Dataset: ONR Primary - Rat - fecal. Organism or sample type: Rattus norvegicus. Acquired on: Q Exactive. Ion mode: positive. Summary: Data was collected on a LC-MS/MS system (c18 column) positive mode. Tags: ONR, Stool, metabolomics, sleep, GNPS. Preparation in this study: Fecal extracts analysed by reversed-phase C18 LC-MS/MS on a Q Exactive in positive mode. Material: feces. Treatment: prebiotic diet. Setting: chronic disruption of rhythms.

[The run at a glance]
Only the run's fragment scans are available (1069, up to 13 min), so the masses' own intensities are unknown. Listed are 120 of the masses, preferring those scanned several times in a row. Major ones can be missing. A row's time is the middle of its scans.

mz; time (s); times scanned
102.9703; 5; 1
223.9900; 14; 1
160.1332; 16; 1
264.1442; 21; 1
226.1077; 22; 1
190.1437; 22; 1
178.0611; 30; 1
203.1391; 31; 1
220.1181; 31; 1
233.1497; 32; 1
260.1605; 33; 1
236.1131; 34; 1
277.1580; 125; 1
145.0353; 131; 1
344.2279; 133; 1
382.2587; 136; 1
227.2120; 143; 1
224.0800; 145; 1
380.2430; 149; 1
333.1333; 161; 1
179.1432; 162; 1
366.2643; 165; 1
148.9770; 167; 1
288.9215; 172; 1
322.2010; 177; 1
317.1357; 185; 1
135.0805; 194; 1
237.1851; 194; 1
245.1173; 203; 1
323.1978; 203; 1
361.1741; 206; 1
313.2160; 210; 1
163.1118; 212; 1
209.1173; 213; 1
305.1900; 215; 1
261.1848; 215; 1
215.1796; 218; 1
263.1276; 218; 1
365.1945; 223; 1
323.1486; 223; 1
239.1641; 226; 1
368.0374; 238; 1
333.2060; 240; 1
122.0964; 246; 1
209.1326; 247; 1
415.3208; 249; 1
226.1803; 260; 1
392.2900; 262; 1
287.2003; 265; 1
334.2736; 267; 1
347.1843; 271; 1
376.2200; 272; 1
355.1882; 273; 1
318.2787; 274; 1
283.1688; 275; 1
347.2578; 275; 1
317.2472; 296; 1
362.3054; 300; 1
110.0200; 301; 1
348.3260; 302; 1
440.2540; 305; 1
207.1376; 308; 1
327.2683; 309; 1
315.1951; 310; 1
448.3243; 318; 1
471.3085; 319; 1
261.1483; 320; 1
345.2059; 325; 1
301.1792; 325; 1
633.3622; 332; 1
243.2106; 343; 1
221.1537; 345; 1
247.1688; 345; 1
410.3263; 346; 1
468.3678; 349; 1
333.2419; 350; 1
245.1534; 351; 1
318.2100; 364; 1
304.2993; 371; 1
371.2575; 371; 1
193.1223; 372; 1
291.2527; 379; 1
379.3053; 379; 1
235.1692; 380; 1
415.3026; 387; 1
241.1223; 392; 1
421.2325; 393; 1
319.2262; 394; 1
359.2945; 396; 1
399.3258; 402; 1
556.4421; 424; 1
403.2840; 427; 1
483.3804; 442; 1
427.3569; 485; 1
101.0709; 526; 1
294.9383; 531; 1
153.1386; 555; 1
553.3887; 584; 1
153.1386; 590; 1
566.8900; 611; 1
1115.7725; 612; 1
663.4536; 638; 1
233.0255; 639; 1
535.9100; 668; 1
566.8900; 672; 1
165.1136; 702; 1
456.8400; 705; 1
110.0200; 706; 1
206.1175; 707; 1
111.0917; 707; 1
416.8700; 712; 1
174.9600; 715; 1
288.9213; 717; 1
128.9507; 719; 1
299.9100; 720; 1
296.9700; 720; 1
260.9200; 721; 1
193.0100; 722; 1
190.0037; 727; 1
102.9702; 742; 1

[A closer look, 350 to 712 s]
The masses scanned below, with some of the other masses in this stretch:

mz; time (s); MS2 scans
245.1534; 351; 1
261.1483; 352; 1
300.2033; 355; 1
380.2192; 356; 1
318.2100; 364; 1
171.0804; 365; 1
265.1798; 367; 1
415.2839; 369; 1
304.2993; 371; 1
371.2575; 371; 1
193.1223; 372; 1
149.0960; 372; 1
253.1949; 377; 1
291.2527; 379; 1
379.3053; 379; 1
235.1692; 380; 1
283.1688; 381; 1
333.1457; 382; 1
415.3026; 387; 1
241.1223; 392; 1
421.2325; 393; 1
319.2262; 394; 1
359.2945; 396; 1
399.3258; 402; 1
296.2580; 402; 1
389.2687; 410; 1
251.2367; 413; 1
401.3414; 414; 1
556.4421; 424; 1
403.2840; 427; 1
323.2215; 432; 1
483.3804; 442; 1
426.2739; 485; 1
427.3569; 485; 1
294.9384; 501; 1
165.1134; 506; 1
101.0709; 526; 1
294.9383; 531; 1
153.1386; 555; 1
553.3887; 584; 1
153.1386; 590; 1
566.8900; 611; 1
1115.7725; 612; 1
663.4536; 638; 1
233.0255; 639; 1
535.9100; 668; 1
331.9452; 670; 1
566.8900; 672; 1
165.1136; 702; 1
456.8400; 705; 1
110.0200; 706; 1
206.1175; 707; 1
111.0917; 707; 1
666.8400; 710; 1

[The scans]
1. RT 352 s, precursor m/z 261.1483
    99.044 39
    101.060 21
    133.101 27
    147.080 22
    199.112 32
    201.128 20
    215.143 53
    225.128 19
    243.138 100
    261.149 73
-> Likely formula C16H20O3 ([M+H]+, ion C16H21O3+).
Ranked candidates: CC(O)C=CC1C=CC(=O)C1=CCCCCCC(=O)O as [M+H-H2O]+ (0.05); CC=CCC1C=CC(=O)C1=CCC1CCCC(=O)O1 as [M+H]+ (0.05); other (0.90)
Annotated peaks: 99.044 C5H7O2+; 101.060 C5H9O2+; 133.101 C10H13+; 147.080 C10H11O+; 199.112 C14H15O+; 201.128 C14H17O+; 215.143 C15H19O+; 225.128 C16H17O+; 243.138 C16H19O2+; 261.149 C16H21O3+ precursor

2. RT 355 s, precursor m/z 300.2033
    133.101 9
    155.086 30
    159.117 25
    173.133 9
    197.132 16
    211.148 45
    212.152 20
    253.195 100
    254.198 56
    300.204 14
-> Best ion formula, uncertain: C20H27O2+. What was isolated is the M+1 isotope of that ion.

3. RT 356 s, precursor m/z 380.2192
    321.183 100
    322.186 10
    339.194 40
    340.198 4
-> The ion is C22H31NNaO3+. Another ion of the same compound would help confirm this.
Annotated peaks: 321.183 C20H26NaO2+; 339.194 C20H28NaO3+

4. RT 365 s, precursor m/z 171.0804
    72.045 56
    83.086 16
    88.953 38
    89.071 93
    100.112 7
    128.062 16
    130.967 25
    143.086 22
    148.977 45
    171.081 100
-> Best ion formula, uncertain: C12H11O+.

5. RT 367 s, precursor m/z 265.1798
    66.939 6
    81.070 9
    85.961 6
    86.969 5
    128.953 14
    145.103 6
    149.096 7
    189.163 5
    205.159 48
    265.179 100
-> The ion is C16H25O3+.
Annotated peaks: 81.070 C6H9+; 149.096 C10H13O+; 205.159 C14H21O+; 265.179 C16H25O3+ precursor

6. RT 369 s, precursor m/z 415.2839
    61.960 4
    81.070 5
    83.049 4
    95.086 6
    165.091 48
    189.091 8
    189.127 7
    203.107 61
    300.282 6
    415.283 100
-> Best ion formula, uncertain: C26H39O4+.
Annotated peaks: 81.070 C6H9+; 83.049 C5H7O+; 95.086 C7H11+; 165.091 C10H13O2+; 189.091 C12H13O2+; 189.127 C13H17O+; 203.107 C13H15O2+; 300.282 C22H36+•; 415.283 C26H39O4+ precursor

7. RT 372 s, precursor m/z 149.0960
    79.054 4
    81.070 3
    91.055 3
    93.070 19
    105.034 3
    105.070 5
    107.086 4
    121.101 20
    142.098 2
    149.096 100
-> The ion is C10H13O+.
Annotated peaks: 79.054 C6H7+; 81.070 C6H9+; 91.055 C7H7+; 93.070 C7H9+; 105.034 C7H5O+; 105.070 C8H9+; 107.086 C8H11+; 121.101 C9H13+; 149.096 C10H13O+ precursor

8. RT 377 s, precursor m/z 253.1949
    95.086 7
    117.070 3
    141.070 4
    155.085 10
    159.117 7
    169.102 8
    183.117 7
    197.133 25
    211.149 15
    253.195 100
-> The ion is C19H25+. Possibly formed in the source.
Annotated peaks: 95.086 C7H11+; 117.070 C9H9+; 141.070 C11H9+; 155.085 C12H11+; 159.117 C12H15+; 169.102 C13H13+; 183.117 C14H15+; 197.133 C15H17+; 211.149 C16H19+; 253.195 C19H25+ precursor

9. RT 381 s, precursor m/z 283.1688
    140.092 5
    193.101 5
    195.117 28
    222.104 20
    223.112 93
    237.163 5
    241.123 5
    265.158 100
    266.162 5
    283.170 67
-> The ion is C19H23O2+.
Annotated peaks: 193.101 C15H13+; 195.117 C15H15+; 222.104 C16H14O+•; 223.112 C16H15O+; 241.123 C16H17O2+; 265.158 C19H21O+; 283.170 C19H23O2+ precursor

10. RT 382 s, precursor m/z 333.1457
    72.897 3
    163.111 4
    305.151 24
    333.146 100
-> The ion is C20H22NaO3+. Another ion of the same compound would help confirm this.
Annotated peaks: 305.151 C19H22NaO2+; 333.146 C20H22NaO3+ precursor

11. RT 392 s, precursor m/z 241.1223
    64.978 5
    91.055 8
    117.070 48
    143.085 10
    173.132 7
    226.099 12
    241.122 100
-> The ion is C16H17O2+.
Annotated peaks: 91.055 C7H7+; 117.070 C9H9+; 143.085 C11H11+; 226.099 C15H14O2+•; 241.122 C16H17O2+ precursor

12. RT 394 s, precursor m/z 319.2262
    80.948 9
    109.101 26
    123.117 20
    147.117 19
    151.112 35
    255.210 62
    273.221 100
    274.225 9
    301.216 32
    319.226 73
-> Level 3: related to the [M+H-H2O]+ ion of 7-hydroxy-1,4a-dimethyl-9-oxo-7-propan-2-yl-2,3,4,4b,5,6,10,10a-octahydrophenanthrene-1-carboxylic acid, CC(C)C1(O)C=C2C(=O)CC3C(C)(C(=O)O)CCCC3(C)C2CC1, with +H2 (+2.0157 Da). That gives C20H31O3+. Treat the relationship as a lead only.
Annotated peaks: 109.101 C8H13+; 123.117 C9H15+; 147.117 C11H15+; 151.112 C10H15O+; 255.210 C19H27+; 273.221 C19H29O+; 301.216 C20H29O2+; 319.226 C20H31O3+ precursor

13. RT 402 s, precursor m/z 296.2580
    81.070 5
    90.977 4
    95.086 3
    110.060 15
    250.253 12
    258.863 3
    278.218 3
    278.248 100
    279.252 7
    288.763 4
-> The ion is C18H34NO2+.
Annotated peaks: 81.070 C6H9+; 110.060 C6H8NO+; 250.253 C17H32N+; 278.248 C18H32NO+

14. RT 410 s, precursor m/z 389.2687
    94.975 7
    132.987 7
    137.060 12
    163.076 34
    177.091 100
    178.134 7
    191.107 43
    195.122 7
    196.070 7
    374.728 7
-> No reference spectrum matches. Candidate ion formulas, none certain: C24H37O4+, score 0.72. Under C24H37O4+: fragment formulas: 191.107 C12H15O2+, 177.091 C11H13O2+, 163.076 C10H11O2+, 137.060 C8H9O2+.

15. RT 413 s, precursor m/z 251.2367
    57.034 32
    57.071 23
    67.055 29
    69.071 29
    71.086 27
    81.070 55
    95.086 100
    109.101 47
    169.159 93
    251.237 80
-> Likely formula C17H30O ([M+H]+, ion C17H31O+). Likely class: Organooxygen compounds.
Ranked candidates for C17H30O [M+H]+: CCCCCCCCC(=O)C=CC1CCCCC1 (in silico) (0.11); other (0.89)
Annotated peaks: 57.034 C3H5O+; 57.071 C4H9+; 67.055 C5H7+; 69.071 C5H9+; 71.086 C5H11+; 81.070 C6H9+; 95.086 C7H11+; 109.101 C8H13+; 169.159 C11H21O+; 251.237 C17H31O+ precursor

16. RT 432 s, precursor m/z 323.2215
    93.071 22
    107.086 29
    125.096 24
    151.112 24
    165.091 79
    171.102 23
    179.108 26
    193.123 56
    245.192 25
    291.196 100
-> Likely formula C19H30O4 ([M+H]+, ion C19H31O4+).
Annotated peaks: 93.071 C7H9+; 107.086 C8H11+; 125.096 C8H13O+; 151.112 C10H15O+; 165.091 C10H13O2+; 171.102 C9H15O3+; 179.108 C11H15O2+; 193.123 C12H17O2+; 291.196 C18H27O3+

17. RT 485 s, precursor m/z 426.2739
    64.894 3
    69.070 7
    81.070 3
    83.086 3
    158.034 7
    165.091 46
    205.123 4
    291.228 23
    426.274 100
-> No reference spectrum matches. No confident formula. Fragments with one fitting formula: 83.086 C6H11+, 81.070 C6H9+, 69.070 C5H9+.

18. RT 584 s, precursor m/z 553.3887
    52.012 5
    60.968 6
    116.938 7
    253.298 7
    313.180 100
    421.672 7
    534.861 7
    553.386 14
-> [M+Na]+ of C30H58O5S; probably CCCCCCCCCCCCOC(=O)CCSCCC(=O)OCCCCCCC(O)CCCCC or a near isomer. Likely class: Carboxylic acids and derivatives. Another ion of the same compound would help confirm this.
Annotated peaks: 313.180 C15H30NaO3S+; 553.386 C30H58NaO5S+ precursor

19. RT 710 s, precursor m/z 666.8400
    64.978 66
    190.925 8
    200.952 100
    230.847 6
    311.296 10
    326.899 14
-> Likely inorganic or metal-containing ion.

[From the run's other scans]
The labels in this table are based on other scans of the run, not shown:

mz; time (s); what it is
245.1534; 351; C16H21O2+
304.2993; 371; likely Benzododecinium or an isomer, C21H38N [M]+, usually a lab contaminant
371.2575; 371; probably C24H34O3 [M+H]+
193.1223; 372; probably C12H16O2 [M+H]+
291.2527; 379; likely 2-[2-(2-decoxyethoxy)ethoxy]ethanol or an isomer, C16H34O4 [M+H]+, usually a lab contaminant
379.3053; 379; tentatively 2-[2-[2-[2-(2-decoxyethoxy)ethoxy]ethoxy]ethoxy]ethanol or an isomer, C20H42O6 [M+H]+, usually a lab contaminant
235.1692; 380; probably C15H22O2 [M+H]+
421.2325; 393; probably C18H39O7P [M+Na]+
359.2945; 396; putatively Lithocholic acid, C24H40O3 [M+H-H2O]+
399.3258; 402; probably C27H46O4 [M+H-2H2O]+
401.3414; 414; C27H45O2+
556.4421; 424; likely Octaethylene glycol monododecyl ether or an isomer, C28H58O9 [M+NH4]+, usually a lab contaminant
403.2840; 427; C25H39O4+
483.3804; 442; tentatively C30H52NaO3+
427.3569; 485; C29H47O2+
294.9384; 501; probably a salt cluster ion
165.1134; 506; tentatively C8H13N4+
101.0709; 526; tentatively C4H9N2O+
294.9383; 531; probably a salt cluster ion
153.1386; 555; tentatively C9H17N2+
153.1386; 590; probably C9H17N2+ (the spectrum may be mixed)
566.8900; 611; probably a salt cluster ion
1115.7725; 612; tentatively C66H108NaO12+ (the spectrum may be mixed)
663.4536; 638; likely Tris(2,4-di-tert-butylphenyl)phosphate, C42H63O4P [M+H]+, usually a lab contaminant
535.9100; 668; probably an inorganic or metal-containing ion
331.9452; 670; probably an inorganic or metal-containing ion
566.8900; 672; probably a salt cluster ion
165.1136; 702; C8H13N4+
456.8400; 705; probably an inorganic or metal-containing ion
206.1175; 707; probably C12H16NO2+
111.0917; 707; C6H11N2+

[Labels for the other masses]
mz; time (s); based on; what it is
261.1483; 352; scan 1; probably C16H20O3 [M+H]+
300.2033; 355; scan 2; perhaps an isotope peak of C20H27O2+
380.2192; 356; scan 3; probably C22H31NNaO3+
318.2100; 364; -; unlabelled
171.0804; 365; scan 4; tentatively C12H11O+
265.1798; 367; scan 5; C16H25O3+
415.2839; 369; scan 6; tentatively C26H39O4+
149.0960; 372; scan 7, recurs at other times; C10H13O+ (perhaps background, or a peak's tail)
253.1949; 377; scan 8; C19H25+
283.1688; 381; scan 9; C19H23O2+
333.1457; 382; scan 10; probably C20H22NaO3+
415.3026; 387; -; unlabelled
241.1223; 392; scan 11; C16H17O2+
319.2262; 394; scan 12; C20H31O3+
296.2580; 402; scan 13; C18H34NO2+
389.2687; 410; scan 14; unlabelled
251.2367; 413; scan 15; probably C17H30O [M+H]+
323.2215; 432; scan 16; probably C19H30O4 [M+H]+
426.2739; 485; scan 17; unlabelled
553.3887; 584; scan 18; likely CCCCCCCCCCCCOC(=O)CCSCCC(=O)OCCCCCCC(O)CCCCC or an isomer, C30H58O5S [M+Na]+, usually a lab contaminant
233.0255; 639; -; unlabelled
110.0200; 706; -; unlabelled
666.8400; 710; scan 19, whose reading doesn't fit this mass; unlabelled